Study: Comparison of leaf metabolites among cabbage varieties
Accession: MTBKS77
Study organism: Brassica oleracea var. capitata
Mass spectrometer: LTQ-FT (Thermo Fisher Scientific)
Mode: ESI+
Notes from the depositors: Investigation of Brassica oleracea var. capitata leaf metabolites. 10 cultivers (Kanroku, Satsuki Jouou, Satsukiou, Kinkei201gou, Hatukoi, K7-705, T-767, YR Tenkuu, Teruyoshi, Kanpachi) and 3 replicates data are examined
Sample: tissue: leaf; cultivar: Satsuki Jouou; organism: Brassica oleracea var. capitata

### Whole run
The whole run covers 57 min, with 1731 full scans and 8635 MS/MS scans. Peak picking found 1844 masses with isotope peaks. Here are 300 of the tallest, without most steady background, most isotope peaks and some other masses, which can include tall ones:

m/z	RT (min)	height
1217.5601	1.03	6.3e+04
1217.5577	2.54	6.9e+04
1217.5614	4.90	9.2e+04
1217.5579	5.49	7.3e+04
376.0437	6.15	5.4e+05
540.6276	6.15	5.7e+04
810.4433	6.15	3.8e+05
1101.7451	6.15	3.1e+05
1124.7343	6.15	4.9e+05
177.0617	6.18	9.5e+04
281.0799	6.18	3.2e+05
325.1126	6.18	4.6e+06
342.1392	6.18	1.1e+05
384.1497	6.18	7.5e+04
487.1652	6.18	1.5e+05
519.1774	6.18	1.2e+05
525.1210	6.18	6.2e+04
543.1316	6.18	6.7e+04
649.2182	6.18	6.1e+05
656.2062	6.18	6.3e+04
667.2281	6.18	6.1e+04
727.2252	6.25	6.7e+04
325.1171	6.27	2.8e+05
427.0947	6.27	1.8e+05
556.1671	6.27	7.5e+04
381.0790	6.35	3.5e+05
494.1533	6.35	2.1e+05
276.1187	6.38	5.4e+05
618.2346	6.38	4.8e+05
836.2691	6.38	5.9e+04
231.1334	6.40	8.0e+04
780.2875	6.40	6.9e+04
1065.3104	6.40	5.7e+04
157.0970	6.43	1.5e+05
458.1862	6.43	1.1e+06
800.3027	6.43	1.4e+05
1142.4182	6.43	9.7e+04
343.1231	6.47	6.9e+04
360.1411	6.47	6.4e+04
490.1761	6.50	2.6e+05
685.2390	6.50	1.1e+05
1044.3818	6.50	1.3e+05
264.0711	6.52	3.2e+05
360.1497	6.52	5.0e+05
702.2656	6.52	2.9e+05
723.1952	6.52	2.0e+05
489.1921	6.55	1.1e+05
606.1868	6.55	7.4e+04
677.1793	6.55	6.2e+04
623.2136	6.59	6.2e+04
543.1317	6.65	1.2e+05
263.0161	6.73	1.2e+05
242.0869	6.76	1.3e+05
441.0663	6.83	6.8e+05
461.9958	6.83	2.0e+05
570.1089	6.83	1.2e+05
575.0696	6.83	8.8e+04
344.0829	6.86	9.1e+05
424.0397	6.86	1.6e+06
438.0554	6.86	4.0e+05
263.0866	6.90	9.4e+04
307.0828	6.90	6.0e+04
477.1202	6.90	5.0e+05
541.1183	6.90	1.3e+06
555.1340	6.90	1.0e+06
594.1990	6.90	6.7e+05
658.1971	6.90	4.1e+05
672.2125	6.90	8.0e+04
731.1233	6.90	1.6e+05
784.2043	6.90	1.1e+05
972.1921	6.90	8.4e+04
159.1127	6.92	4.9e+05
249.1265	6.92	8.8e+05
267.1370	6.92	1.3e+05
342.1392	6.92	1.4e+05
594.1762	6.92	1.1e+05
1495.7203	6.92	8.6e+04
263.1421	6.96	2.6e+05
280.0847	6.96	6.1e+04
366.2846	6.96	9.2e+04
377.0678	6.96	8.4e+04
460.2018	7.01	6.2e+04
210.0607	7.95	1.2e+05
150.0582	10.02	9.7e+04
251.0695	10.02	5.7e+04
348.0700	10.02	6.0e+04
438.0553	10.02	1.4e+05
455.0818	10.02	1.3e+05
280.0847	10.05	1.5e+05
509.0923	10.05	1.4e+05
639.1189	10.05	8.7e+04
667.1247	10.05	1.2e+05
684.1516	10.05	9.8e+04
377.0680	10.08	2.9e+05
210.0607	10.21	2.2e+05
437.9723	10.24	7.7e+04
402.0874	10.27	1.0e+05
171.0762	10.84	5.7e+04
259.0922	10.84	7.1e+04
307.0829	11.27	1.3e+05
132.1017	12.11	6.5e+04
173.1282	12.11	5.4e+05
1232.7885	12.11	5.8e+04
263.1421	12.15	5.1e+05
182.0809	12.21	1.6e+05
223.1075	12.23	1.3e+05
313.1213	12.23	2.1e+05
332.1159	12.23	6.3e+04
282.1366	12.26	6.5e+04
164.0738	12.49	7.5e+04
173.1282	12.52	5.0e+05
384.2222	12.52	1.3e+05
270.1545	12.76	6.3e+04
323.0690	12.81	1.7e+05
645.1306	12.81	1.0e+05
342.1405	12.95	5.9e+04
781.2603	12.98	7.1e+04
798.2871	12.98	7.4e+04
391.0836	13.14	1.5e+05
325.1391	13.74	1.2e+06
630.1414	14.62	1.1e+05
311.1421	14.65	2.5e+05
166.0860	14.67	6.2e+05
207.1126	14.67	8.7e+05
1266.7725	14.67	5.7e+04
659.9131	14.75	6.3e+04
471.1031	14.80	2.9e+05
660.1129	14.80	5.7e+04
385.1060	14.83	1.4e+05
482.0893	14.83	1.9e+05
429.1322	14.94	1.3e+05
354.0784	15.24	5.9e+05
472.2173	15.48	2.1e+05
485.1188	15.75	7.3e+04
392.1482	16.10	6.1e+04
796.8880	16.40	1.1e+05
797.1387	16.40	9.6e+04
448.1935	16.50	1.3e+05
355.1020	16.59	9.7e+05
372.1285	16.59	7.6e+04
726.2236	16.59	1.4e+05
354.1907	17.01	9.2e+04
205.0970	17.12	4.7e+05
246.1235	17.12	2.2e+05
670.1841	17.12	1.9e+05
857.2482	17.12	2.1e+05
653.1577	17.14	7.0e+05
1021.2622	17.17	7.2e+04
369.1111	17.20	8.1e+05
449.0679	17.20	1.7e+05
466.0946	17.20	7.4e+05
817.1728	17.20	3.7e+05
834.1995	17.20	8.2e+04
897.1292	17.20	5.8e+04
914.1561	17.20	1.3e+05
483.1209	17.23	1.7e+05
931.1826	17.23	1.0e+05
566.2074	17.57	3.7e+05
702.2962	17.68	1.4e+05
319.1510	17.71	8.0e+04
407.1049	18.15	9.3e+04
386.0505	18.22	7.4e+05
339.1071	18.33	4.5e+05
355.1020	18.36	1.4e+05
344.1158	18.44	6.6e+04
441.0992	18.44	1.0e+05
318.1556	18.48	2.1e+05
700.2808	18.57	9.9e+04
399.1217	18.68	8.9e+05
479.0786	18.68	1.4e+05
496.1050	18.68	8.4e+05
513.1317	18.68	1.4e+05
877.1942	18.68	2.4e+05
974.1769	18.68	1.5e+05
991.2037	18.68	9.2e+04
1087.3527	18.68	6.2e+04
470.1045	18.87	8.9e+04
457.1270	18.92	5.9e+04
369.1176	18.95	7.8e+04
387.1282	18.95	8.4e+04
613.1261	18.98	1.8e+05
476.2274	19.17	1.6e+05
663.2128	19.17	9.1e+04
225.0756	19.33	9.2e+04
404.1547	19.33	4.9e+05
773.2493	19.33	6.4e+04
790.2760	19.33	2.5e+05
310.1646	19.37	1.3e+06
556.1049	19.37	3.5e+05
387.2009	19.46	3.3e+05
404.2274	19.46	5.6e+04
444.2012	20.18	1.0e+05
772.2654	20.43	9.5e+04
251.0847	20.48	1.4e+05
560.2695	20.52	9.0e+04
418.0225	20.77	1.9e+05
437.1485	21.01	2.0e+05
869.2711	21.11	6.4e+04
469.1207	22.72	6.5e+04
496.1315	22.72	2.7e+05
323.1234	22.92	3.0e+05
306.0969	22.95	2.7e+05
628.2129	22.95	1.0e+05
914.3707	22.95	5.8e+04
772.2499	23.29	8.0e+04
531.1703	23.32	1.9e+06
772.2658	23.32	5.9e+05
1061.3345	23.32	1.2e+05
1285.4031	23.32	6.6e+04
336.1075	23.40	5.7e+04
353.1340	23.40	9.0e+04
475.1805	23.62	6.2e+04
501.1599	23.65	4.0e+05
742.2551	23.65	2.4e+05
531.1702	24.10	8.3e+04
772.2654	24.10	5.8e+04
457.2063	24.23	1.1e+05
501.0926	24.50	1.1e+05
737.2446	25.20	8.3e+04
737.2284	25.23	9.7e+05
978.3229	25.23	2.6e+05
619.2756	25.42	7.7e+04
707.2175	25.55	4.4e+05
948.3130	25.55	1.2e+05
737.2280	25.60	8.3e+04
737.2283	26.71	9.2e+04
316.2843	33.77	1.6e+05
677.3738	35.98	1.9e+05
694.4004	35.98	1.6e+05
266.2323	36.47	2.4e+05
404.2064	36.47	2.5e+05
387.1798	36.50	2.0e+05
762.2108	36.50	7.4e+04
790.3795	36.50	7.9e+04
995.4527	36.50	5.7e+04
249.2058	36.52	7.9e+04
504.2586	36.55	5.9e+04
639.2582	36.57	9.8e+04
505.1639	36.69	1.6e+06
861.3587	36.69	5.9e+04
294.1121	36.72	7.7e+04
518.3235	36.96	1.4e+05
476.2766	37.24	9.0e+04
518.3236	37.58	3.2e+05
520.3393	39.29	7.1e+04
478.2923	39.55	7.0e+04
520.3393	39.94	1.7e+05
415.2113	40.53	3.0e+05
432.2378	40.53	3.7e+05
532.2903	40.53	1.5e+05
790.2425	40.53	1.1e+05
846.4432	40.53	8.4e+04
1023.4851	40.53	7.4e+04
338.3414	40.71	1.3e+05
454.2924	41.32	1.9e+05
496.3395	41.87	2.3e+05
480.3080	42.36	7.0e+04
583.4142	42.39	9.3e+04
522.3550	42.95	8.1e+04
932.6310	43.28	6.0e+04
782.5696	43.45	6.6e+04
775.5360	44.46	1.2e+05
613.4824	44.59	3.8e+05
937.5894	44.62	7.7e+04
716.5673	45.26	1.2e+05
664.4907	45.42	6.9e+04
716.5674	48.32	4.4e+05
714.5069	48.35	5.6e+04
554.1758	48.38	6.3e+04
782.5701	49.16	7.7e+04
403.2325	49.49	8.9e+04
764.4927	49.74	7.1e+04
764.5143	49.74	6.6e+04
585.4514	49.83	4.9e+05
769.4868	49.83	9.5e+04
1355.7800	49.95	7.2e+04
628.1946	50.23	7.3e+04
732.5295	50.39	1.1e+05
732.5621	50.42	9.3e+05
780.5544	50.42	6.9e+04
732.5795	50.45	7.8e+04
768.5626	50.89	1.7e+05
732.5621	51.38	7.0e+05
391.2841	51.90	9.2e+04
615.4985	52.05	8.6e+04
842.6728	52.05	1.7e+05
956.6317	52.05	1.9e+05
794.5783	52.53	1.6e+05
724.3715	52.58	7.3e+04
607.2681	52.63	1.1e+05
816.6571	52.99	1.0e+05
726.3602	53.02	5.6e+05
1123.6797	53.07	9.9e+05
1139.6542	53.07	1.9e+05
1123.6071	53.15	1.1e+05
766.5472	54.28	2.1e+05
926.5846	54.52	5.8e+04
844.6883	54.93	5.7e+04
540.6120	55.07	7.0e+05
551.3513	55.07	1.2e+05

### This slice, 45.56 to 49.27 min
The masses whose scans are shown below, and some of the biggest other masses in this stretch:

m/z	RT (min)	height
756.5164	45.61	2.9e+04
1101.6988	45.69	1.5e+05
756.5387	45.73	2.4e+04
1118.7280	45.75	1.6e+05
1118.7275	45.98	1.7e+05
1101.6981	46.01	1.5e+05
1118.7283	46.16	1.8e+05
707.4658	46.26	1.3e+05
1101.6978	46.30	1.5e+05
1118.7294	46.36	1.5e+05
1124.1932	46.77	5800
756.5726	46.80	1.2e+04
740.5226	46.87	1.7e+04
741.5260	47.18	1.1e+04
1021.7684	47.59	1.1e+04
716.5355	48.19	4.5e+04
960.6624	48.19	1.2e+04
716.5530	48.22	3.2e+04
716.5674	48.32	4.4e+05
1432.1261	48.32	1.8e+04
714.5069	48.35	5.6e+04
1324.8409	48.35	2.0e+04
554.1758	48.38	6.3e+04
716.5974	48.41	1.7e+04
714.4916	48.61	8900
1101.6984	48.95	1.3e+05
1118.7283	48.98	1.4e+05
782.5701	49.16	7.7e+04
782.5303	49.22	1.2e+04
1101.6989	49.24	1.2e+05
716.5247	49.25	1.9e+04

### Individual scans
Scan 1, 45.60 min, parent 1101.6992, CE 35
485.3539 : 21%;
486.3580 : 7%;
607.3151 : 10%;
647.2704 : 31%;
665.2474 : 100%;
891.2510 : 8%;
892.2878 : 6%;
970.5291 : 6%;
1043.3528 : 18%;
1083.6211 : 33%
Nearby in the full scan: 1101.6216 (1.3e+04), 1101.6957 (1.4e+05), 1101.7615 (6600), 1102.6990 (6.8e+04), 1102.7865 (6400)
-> [M+H]+ of C60H92N8O11; a weak lead is Aureobasidin A, CCC(C)C1NC(=O)C2CCCN2C(=O)C(Cc2ccccc2)N(C)C(=O)C(Cc2ccccc2)NC(=O)C(C(C)C)N(C)C(=O)C(C(C)CC)OC(=O)C(C(C)(C)O)N(C)C(=O)C(CC(C)C)NC(=O)C(C(C)C)N(C)C1=O or something close to it. This scan alone may not settle the call.

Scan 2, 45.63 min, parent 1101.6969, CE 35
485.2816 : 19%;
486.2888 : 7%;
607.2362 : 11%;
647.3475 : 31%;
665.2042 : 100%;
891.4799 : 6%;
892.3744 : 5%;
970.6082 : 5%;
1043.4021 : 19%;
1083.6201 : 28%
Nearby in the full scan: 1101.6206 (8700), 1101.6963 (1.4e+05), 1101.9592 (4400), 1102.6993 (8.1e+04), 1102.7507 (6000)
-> [M+H]+ of C60H92N8O11; a weak lead is Aureobasidin A, CCC(C)C1NC(=O)C2CCCN2C(=O)C(Cc2ccccc2)N(C)C(=O)C(Cc2ccccc2)NC(=O)C(C(C)C)N(C)C(=O)C(C(C)CC)OC(=O)C(C(C)(C)O)N(C)C(=O)C(CC(C)C)NC(=O)C(C(C)C)N(C)C1=O or something close to it. This scan alone may not settle the call.

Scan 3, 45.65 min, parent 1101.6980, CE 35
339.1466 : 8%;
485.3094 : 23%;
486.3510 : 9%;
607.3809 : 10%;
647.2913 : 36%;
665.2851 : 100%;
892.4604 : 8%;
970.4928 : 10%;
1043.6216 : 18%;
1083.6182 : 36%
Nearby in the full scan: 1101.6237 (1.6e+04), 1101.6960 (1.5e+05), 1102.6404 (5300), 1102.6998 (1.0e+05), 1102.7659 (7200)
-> [M+H]+ of C60H92N8O11; a weak lead is Aureobasidin A, CCC(C)C1NC(=O)C2CCCN2C(=O)C(Cc2ccccc2)N(C)C(=O)C(Cc2ccccc2)NC(=O)C(C(C)C)N(C)C(=O)C(C(C)CC)OC(=O)C(C(C)(C)O)N(C)C(=O)C(CC(C)C)NC(=O)C(C(C)C)N(C)C1=O or something close to it.

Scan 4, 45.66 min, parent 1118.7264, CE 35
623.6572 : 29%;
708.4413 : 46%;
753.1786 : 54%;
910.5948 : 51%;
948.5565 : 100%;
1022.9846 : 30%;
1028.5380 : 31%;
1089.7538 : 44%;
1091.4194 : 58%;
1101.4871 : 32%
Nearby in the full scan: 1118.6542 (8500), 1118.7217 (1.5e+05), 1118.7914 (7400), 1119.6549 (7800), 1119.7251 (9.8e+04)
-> Best ion formula, uncertain: C60H96N9O11+. This ion alone may not settle the call. Much of the strong signal is not assigned to this ion.

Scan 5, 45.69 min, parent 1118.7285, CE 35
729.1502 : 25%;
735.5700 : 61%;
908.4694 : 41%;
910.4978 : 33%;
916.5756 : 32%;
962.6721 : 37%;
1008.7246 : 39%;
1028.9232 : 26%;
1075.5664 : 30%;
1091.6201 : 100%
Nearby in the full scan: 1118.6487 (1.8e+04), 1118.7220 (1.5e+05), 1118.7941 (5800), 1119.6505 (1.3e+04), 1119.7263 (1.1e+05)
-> Best ion formula, uncertain: C60H96N9O11+. This ion alone may not settle the call. Much of the strong signal is not assigned to this ion.

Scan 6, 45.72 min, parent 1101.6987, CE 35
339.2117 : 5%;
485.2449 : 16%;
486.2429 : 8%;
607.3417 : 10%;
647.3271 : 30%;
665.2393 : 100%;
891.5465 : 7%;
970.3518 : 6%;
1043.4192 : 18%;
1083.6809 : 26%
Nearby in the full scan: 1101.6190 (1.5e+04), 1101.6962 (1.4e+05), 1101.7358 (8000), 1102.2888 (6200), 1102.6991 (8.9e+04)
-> Neutral losses: H2O to 1083.6809. [M+H]+ of C60H92N8O11; a weak lead is Aureobasidin A, CCC(C)C1NC(=O)C2CCCN2C(=O)C(Cc2ccccc2)N(C)C(=O)C(Cc2ccccc2)NC(=O)C(C(C)C)N(C)C(=O)C(C(C)CC)OC(=O)C(C(C)(C)O)N(C)C(=O)C(CC(C)C)NC(=O)C(C(C)C)N(C)C1=O or something close to it. This scan alone may not settle the call.

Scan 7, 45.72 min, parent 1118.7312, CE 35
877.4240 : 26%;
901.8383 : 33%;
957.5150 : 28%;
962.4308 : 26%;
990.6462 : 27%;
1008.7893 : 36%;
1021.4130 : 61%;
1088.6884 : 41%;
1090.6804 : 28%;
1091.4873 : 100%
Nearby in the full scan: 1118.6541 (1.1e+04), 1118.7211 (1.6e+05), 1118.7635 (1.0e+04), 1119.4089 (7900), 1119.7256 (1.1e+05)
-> Best ion formula, uncertain: C60H96N9O11+. This ion alone may not settle the call. Much of the strong signal is not assigned to this ion.

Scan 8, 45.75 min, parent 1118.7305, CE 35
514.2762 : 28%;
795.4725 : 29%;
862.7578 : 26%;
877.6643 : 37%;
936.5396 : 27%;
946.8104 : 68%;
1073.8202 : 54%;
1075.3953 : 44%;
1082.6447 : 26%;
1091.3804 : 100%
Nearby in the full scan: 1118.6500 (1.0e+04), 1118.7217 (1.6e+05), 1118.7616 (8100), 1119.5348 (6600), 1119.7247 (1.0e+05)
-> Best ion formula, uncertain: C60H96N9O11+. This ion alone may not settle the call. Much of the strong signal is not assigned to this ion.

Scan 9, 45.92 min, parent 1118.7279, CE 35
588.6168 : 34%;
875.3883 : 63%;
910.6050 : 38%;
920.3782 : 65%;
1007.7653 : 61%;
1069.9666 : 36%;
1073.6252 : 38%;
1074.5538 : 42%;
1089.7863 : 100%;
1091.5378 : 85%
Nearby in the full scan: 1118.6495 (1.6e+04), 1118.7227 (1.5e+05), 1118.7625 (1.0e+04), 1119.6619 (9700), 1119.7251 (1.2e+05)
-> Best ion formula, uncertain: C60H96N9O11+. This ion alone may not settle the call. Much of the strong signal is not assigned to this ion.

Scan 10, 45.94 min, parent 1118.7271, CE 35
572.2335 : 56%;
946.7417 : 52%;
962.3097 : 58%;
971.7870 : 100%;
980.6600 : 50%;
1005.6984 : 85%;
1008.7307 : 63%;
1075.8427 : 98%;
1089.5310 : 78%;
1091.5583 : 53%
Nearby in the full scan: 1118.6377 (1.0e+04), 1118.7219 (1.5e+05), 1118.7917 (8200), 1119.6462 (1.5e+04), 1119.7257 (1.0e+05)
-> Best ion formula, uncertain: C60H96N9O11+. This ion alone may not settle the call. Much of the strong signal is not assigned to this ion.

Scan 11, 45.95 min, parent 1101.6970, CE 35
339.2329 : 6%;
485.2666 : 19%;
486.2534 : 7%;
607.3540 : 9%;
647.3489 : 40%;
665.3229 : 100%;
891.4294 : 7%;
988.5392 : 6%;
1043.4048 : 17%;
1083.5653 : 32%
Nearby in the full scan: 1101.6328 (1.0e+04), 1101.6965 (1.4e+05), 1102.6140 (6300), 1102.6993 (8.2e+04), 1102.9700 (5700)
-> [M+H]+ of C60H92N8O11; a weak lead is Aureobasidin A, CCC(C)C1NC(=O)C2CCCN2C(=O)C(Cc2ccccc2)N(C)C(=O)C(Cc2ccccc2)NC(=O)C(C(C)C)N(C)C(=O)C(C(C)CC)OC(=O)C(C(C)(C)O)N(C)C(=O)C(CC(C)C)NC(=O)C(C(C)C)N(C)C1=O or something close to it.

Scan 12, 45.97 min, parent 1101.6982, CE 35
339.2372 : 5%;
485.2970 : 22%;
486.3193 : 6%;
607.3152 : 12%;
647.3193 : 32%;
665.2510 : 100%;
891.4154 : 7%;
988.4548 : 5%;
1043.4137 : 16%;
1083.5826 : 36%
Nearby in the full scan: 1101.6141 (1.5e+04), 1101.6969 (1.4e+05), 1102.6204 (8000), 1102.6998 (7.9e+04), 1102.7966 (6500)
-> [M+H]+ of C60H92N8O11; a weak lead is Aureobasidin A, CCC(C)C1NC(=O)C2CCCN2C(=O)C(Cc2ccccc2)N(C)C(=O)C(Cc2ccccc2)NC(=O)C(C(C)C)N(C)C(=O)C(C(C)CC)OC(=O)C(C(C)(C)O)N(C)C(=O)C(CC(C)C)NC(=O)C(C(C)C)N(C)C1=O or something close to it. This scan alone may not settle the call.

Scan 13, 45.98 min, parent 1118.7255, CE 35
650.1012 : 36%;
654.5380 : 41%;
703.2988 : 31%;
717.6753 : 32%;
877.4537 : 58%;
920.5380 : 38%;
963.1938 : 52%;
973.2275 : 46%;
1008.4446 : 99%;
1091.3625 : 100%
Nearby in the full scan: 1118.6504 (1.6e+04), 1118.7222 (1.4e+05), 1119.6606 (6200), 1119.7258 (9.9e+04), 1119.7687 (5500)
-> Best ion formula, uncertain: C60H96N9O11+. This ion alone may not settle the call. Much of the strong signal is not assigned to this ion.

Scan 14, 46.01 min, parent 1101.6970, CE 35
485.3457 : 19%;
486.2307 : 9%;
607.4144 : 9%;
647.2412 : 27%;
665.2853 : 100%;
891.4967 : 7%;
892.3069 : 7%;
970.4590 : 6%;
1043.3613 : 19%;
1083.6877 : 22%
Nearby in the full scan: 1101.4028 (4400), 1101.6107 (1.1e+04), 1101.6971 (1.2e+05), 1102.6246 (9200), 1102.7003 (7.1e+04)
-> Neutral losses: H2O to 1083.6877. [M+H]+ of C60H92N8O11; a weak lead is Aureobasidin A, CCC(C)C1NC(=O)C2CCCN2C(=O)C(Cc2ccccc2)N(C)C(=O)C(Cc2ccccc2)NC(=O)C(C(C)C)N(C)C(=O)C(C(C)CC)OC(=O)C(C(C)(C)O)N(C)C(=O)C(CC(C)C)NC(=O)C(C(C)C)N(C)C1=O or something close to it. This scan alone may not settle the call.

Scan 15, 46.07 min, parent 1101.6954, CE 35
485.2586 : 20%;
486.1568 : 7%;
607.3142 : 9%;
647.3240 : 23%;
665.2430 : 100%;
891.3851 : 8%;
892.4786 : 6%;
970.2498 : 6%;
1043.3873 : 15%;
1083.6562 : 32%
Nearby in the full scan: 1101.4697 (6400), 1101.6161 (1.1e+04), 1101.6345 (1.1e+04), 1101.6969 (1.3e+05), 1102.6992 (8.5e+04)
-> [M+H]+ of C60H92N8O11; a weak lead is Aureobasidin A, CCC(C)C1NC(=O)C2CCCN2C(=O)C(Cc2ccccc2)N(C)C(=O)C(Cc2ccccc2)NC(=O)C(C(C)C)N(C)C(=O)C(C(C)CC)OC(=O)C(C(C)(C)O)N(C)C(=O)C(CC(C)C)NC(=O)C(C(C)C)N(C)C1=O or something close to it. This scan alone may not settle the call.

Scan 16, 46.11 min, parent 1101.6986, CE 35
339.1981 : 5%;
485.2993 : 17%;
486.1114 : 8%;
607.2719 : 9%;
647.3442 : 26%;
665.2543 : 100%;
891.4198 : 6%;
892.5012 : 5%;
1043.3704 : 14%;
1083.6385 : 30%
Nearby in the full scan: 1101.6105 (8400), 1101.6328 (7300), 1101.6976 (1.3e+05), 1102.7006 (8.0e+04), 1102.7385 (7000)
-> [M+H]+ of C60H92N8O11; a weak lead is Aureobasidin A, CCC(C)C1NC(=O)C2CCCN2C(=O)C(Cc2ccccc2)N(C)C(=O)C(Cc2ccccc2)NC(=O)C(C(C)C)N(C)C(=O)C(C(C)CC)OC(=O)C(C(C)(C)O)N(C)C(=O)C(CC(C)C)NC(=O)C(C(C)C)N(C)C1=O or something close to it. This scan alone may not settle the call.

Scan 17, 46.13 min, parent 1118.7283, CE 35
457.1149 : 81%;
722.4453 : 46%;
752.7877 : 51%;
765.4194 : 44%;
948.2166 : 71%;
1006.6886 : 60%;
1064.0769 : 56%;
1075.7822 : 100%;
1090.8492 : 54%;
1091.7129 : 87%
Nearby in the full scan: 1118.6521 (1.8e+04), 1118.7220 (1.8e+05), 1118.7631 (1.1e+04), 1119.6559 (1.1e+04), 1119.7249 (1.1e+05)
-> Neutral losses: HCN to 1091.7129. Best ion formula, uncertain: C60H96N9O11+. This ion alone may not settle the call. Much of the strong signal is not assigned to this ion.

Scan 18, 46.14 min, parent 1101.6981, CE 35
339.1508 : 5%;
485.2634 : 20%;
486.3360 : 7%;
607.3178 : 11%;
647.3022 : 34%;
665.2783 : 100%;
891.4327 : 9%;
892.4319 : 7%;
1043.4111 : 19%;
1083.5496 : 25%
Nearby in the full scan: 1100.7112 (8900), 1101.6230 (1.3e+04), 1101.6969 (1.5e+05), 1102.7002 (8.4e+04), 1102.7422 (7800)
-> [M+H]+ of C60H92N8O11; a weak lead is Aureobasidin A, CCC(C)C1NC(=O)C2CCCN2C(=O)C(Cc2ccccc2)N(C)C(=O)C(Cc2ccccc2)NC(=O)C(C(C)C)N(C)C(=O)C(C(C)CC)OC(=O)C(C(C)(C)O)N(C)C(=O)C(CC(C)C)NC(=O)C(C(C)C)N(C)C1=O or something close to it. This scan alone may not settle the call.

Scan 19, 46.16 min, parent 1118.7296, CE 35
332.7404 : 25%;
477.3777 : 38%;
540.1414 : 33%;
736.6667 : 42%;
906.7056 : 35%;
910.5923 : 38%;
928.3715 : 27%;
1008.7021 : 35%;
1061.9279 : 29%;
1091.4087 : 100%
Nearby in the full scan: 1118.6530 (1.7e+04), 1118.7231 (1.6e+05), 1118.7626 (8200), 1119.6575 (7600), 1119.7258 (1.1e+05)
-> Best ion formula, uncertain: C60H96N9O11+. This ion alone may not settle the call. Much of the strong signal is not assigned to this ion.

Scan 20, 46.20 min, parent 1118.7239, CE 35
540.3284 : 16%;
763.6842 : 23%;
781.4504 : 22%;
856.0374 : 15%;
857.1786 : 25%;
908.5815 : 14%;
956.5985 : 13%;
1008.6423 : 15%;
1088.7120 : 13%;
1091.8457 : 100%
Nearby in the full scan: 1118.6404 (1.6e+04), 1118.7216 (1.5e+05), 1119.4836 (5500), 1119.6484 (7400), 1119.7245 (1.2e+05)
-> Neutral losses: CH2O to 1088.7120. Best ion formula, uncertain: C60H96N9O11+. This ion alone may not settle the call. Much of the strong signal is not assigned to this ion.

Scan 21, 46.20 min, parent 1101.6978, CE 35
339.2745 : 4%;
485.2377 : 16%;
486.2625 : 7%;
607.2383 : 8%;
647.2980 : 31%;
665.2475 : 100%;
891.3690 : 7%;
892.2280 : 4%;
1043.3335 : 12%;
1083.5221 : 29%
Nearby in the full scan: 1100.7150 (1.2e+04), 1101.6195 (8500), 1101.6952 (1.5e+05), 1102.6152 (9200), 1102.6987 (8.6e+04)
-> [M+H]+ of C60H92N8O11; a weak lead is Aureobasidin A, CCC(C)C1NC(=O)C2CCCN2C(=O)C(Cc2ccccc2)N(C)C(=O)C(Cc2ccccc2)NC(=O)C(C(C)C)N(C)C(=O)C(C(C)CC)OC(=O)C(C(C)(C)O)N(C)C(=O)C(CC(C)C)NC(=O)C(C(C)C)N(C)C1=O or something close to it. This scan alone may not settle the call.

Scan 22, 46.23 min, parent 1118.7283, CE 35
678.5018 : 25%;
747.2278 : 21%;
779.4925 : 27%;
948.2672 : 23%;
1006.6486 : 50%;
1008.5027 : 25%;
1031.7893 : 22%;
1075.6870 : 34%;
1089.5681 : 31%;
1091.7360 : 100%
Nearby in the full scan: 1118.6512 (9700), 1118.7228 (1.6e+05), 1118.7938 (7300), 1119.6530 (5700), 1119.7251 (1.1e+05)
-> Best ion formula, uncertain: C60H96N9O11+. This ion alone may not settle the call. Much of the strong signal is not assigned to this ion.

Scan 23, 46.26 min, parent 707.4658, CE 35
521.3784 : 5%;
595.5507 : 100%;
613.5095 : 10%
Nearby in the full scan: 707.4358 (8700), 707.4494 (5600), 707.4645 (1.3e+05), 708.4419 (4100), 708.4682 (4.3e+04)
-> Best ion formula, uncertain: C38H69NaO8P+. This ion alone may not settle the call. Much of the strong signal is not assigned to this ion.

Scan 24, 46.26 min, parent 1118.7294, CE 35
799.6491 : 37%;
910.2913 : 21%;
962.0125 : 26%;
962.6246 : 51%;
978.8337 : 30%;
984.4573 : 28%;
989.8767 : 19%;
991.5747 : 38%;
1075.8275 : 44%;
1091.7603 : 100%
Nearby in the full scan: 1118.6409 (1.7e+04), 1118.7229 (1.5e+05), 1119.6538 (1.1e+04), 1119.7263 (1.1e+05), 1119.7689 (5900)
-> Best ion formula, uncertain: C60H96N9O11+. This ion alone may not settle the call. Much of the strong signal is not assigned to this ion.

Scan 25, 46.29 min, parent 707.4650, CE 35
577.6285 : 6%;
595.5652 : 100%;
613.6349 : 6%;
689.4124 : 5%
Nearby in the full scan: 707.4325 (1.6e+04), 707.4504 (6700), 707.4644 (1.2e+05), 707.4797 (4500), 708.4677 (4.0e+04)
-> Best ion formula, uncertain: C38H69NaO8P+. This ion alone may not settle the call. Much of the strong signal is not assigned to this ion.

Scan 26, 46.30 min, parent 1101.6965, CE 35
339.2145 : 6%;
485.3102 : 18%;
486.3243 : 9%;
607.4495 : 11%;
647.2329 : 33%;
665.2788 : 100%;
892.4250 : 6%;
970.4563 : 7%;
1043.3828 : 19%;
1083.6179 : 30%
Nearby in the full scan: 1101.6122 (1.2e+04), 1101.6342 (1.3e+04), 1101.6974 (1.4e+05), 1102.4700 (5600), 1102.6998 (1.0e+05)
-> [M+H]+ of C60H92N8O11; a weak lead is Aureobasidin A, CCC(C)C1NC(=O)C2CCCN2C(=O)C(Cc2ccccc2)N(C)C(=O)C(Cc2ccccc2)NC(=O)C(C(C)C)N(C)C(=O)C(C(C)CC)OC(=O)C(C(C)(C)O)N(C)C(=O)C(CC(C)C)NC(=O)C(C(C)C)N(C)C1=O or something close to it.

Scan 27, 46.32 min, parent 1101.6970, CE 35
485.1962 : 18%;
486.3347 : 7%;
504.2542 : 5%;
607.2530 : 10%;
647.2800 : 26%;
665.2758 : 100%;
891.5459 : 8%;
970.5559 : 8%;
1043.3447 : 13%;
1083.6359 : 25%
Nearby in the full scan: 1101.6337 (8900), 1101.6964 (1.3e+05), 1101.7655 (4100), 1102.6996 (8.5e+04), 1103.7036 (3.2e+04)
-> [M+H]+ of C60H92N8O11; a weak lead is Aureobasidin A, CCC(C)C1NC(=O)C2CCCN2C(=O)C(Cc2ccccc2)N(C)C(=O)C(Cc2ccccc2)NC(=O)C(C(C)C)N(C)C(=O)C(C(C)CC)OC(=O)C(C(C)(C)O)N(C)C(=O)C(CC(C)C)NC(=O)C(C(C)C)N(C)C1=O or something close to it. This scan alone may not settle the call.

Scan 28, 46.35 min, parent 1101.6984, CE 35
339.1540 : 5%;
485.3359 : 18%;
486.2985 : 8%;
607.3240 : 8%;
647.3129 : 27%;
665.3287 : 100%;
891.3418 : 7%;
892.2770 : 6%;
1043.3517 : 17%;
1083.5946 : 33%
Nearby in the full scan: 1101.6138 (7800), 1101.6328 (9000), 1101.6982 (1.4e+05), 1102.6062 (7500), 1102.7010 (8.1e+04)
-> [M+H]+ of C60H92N8O11; a weak lead is Aureobasidin A, CCC(C)C1NC(=O)C2CCCN2C(=O)C(Cc2ccccc2)N(C)C(=O)C(Cc2ccccc2)NC(=O)C(C(C)C)N(C)C(=O)C(C(C)CC)OC(=O)C(C(C)(C)O)N(C)C(=O)C(CC(C)C)NC(=O)C(C(C)C)N(C)C1=O or something close to it.

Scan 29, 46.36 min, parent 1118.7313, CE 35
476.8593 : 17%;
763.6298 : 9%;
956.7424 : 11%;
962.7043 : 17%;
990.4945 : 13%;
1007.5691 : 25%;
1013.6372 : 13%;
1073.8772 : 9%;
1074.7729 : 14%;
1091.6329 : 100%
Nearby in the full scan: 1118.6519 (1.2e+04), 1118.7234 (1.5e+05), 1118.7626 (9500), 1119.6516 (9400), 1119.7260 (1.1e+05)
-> Best ion formula, uncertain: C60H96N9O11+. This ion alone may not settle the call. Much of the strong signal is not assigned to this ion.

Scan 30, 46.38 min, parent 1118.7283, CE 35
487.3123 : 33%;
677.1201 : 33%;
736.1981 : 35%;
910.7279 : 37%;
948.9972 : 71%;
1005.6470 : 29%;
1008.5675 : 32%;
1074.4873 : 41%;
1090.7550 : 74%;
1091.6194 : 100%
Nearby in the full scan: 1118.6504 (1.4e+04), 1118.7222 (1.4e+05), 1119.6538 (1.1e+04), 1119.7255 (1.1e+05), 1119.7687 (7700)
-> Best ion formula, uncertain: C60H96N9O11+. This ion alone may not settle the call. Much of the strong signal is not assigned to this ion.

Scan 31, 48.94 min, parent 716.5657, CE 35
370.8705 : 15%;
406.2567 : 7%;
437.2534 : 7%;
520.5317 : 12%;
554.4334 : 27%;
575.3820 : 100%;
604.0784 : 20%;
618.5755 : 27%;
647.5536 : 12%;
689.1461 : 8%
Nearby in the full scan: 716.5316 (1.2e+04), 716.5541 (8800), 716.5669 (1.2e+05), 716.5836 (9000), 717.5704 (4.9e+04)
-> Best ion formula, uncertain: C40H78NO9+. This scan alone may not settle the call. Much of the strong signal is not assigned to this ion.

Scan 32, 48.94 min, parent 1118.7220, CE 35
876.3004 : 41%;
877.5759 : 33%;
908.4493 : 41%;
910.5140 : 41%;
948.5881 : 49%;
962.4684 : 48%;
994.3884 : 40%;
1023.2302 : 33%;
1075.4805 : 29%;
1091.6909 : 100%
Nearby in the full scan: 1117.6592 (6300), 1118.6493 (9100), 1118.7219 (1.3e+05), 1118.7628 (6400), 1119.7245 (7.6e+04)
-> [M+NH4]+ of C60H92N8O11; a weak lead is Aureobasidin A, CCC(C)C1NC(=O)C2CCCN2C(=O)C(Cc2ccccc2)N(C)C(=O)C(Cc2ccccc2)NC(=O)C(C(C)C)N(C)C(=O)C(C(C)CC)OC(=O)C(C(C)(C)O)N(C)C(=O)C(CC(C)C)NC(=O)C(C(C)C)N(C)C1=O or something close to it. This ion alone may not settle the call.

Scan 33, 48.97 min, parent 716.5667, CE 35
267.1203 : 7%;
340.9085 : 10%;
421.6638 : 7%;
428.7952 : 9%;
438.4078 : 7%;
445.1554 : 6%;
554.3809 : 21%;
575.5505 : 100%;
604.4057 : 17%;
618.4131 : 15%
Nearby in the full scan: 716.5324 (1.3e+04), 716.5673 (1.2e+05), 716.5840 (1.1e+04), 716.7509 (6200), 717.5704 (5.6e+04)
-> Best ion formula, uncertain: C40H78NO9+. This scan alone may not settle the call.

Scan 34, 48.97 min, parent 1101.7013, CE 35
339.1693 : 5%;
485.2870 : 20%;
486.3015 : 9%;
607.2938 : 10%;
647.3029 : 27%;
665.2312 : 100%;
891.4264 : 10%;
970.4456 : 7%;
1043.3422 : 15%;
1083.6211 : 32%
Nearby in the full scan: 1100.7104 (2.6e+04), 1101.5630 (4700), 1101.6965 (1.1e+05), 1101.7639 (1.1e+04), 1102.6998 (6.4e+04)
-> [M+H]+ of C60H92N8O11; a weak lead is Aureobasidin A, CCC(C)C1NC(=O)C2CCCN2C(=O)C(Cc2ccccc2)N(C)C(=O)C(Cc2ccccc2)NC(=O)C(C(C)C)N(C)C(=O)C(C(C)CC)OC(=O)C(C(C)(C)O)N(C)C(=O)C(CC(C)C)NC(=O)C(C(C)C)N(C)C1=O or something close to it. This scan alone may not settle the call.

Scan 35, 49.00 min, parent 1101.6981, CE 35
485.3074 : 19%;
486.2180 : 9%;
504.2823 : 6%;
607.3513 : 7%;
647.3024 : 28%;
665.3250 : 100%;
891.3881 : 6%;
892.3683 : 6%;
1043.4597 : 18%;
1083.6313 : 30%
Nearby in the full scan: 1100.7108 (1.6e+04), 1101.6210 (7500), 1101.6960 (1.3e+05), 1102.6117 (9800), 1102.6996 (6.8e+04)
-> [M+H]+ of C60H92N8O11; a weak lead is Aureobasidin A, CCC(C)C1NC(=O)C2CCCN2C(=O)C(Cc2ccccc2)N(C)C(=O)C(Cc2ccccc2)NC(=O)C(C(C)C)N(C)C(=O)C(C(C)CC)OC(=O)C(C(C)(C)O)N(C)C(=O)C(CC(C)C)NC(=O)C(C(C)C)N(C)C1=O or something close to it.

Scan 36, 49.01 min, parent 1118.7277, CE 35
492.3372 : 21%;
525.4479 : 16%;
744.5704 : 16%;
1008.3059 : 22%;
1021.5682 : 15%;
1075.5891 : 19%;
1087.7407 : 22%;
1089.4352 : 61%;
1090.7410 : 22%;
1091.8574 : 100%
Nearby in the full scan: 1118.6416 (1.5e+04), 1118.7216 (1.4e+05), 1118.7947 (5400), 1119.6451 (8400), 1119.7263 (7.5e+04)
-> Best ion formula, uncertain: C60H96N9O11+. This ion alone may not settle the call. Much of the strong signal is not assigned to this ion.

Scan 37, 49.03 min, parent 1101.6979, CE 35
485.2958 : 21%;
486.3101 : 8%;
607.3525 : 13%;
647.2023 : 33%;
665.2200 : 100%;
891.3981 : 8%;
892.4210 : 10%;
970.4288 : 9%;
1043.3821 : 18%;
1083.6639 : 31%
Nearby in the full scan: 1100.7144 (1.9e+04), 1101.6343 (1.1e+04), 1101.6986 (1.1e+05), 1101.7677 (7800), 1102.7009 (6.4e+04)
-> [M+H]+ of C60H92N8O11; a weak lead is Aureobasidin A, CCC(C)C1NC(=O)C2CCCN2C(=O)C(Cc2ccccc2)N(C)C(=O)C(Cc2ccccc2)NC(=O)C(C(C)C)N(C)C(=O)C(C(C)CC)OC(=O)C(C(C)(C)O)N(C)C(=O)C(CC(C)C)NC(=O)C(C(C)C)N(C)C1=O or something close to it. This scan alone may not settle the call.

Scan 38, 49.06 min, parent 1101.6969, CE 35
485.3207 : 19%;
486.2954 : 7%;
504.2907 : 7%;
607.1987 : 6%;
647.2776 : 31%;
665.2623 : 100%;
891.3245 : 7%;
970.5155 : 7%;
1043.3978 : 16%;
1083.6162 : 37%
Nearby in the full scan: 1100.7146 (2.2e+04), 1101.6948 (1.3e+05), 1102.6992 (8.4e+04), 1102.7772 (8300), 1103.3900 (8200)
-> [M+H]+ of C60H92N8O11; a weak lead is Aureobasidin A, CCC(C)C1NC(=O)C2CCCN2C(=O)C(Cc2ccccc2)N(C)C(=O)C(Cc2ccccc2)NC(=O)C(C(C)C)N(C)C(=O)C(C(C)CC)OC(=O)C(C(C)(C)O)N(C)C(=O)C(CC(C)C)NC(=O)C(C(C)C)N(C)C1=O or something close to it. This scan alone may not settle the call.

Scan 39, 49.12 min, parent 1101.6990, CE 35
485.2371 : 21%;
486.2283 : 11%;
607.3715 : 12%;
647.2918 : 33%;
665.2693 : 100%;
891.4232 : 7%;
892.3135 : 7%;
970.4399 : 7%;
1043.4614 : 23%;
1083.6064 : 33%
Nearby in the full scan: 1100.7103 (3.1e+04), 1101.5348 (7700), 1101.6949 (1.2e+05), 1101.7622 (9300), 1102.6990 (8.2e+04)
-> [M+H]+ of C60H92N8O11; a weak lead is Aureobasidin A, CCC(C)C1NC(=O)C2CCCN2C(=O)C(Cc2ccccc2)N(C)C(=O)C(Cc2ccccc2)NC(=O)C(C(C)C)N(C)C(=O)C(C(C)CC)OC(=O)C(C(C)(C)O)N(C)C(=O)C(CC(C)C)NC(=O)C(C(C)C)N(C)C1=O or something close to it.

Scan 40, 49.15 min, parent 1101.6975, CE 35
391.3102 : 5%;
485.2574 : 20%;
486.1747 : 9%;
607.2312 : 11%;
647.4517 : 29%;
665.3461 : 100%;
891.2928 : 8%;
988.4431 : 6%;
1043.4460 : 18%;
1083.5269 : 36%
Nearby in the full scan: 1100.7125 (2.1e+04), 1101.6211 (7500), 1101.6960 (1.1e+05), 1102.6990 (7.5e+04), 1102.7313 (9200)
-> [M+H]+ of C60H92N8O11; a weak lead is Aureobasidin A, CCC(C)C1NC(=O)C2CCCN2C(=O)C(Cc2ccccc2)N(C)C(=O)C(Cc2ccccc2)NC(=O)C(C(C)C)N(C)C(=O)C(C(C)CC)OC(=O)C(C(C)(C)O)N(C)C(=O)C(CC(C)C)NC(=O)C(C(C)C)N(C)C1=O or something close to it. This scan alone may not settle the call.

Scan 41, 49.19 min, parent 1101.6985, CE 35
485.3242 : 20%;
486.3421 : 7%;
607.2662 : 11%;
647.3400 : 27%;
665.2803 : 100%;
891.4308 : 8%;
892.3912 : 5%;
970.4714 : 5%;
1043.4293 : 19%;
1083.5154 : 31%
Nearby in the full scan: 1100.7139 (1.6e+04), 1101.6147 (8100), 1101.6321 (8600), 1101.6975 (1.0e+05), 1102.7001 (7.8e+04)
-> [M+H]+ of C60H92N8O11; a weak lead is Aureobasidin A, CCC(C)C1NC(=O)C2CCCN2C(=O)C(Cc2ccccc2)N(C)C(=O)C(Cc2ccccc2)NC(=O)C(C(C)C)N(C)C(=O)C(C(C)CC)OC(=O)C(C(C)(C)O)N(C)C(=O)C(CC(C)C)NC(=O)C(C(C)C)N(C)C1=O or something close to it. This scan alone may not settle the call.

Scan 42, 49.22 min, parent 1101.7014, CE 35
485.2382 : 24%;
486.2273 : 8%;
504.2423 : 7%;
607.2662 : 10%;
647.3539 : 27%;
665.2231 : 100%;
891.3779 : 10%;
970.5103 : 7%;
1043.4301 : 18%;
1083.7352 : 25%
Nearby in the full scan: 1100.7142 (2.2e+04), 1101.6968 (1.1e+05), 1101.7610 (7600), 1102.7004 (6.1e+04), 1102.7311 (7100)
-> [M+H]+ of C60H92N8O11; a weak lead is Aureobasidin A, CCC(C)C1NC(=O)C2CCCN2C(=O)C(Cc2ccccc2)N(C)C(=O)C(Cc2ccccc2)NC(=O)C(C(C)C)N(C)C(=O)C(C(C)CC)OC(=O)C(C(C)(C)O)N(C)C(=O)C(CC(C)C)NC(=O)C(C(C)C)N(C)C1=O or something close to it. Class: Peptidomimetics. This scan alone may not settle the call.

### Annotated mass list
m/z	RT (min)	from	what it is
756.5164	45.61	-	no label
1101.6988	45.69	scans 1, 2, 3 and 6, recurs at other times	tentatively Aureobasidin A or an isomer, C60H92N8O11 [M+H]+ (perhaps background, or a peak's tail)
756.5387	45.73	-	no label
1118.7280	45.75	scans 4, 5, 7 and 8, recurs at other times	tentatively C60H96N9O11+ (the spectrum may be mixed) (perhaps background, or a peak's tail)
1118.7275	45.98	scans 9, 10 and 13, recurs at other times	tentatively C60H96N9O11+ (the spectrum may be mixed) (perhaps background, or a peak's tail)
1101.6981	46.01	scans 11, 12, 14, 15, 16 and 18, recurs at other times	tentatively Aureobasidin A or an isomer, C60H92N8O11 [M+H]+ (perhaps background, or a peak's tail)
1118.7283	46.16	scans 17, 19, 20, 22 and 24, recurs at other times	tentatively C60H96N9O11+ (the spectrum may be mixed) (perhaps background, or a peak's tail)
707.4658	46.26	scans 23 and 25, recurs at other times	tentatively C38H69NaO8P+ (the spectrum may be mixed) (perhaps background, or a peak's tail)
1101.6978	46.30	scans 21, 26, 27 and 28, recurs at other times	tentatively Aureobasidin A or an isomer, C60H92N8O11 [M+H]+ (perhaps background, or a peak's tail)
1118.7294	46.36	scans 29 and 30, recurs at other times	tentatively C60H96N9O11+ (the spectrum may be mixed) (perhaps background, or a peak's tail)
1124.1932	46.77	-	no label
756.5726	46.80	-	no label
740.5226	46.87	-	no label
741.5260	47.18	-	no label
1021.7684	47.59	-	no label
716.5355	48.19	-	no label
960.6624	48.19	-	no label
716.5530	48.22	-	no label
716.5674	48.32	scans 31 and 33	tentatively C40H78NO9+ (the spectrum may be mixed)
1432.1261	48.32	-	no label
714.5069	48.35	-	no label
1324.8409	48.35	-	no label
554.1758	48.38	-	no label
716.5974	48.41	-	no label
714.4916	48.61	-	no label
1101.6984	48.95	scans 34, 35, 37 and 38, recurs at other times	tentatively Aureobasidin A or an isomer, C60H92N8O11 [M+H]+ (perhaps background, or a peak's tail)
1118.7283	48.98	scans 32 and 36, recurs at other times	tentatively Aureobasidin A or an isomer, C60H92N8O11 [M+NH4]+ (perhaps background, or a peak's tail)
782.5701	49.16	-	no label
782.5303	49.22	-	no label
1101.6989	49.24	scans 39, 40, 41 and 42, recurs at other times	tentatively Aureobasidin A or an isomer, C60H92N8O11 [M+H]+ (perhaps background, or a peak's tail)
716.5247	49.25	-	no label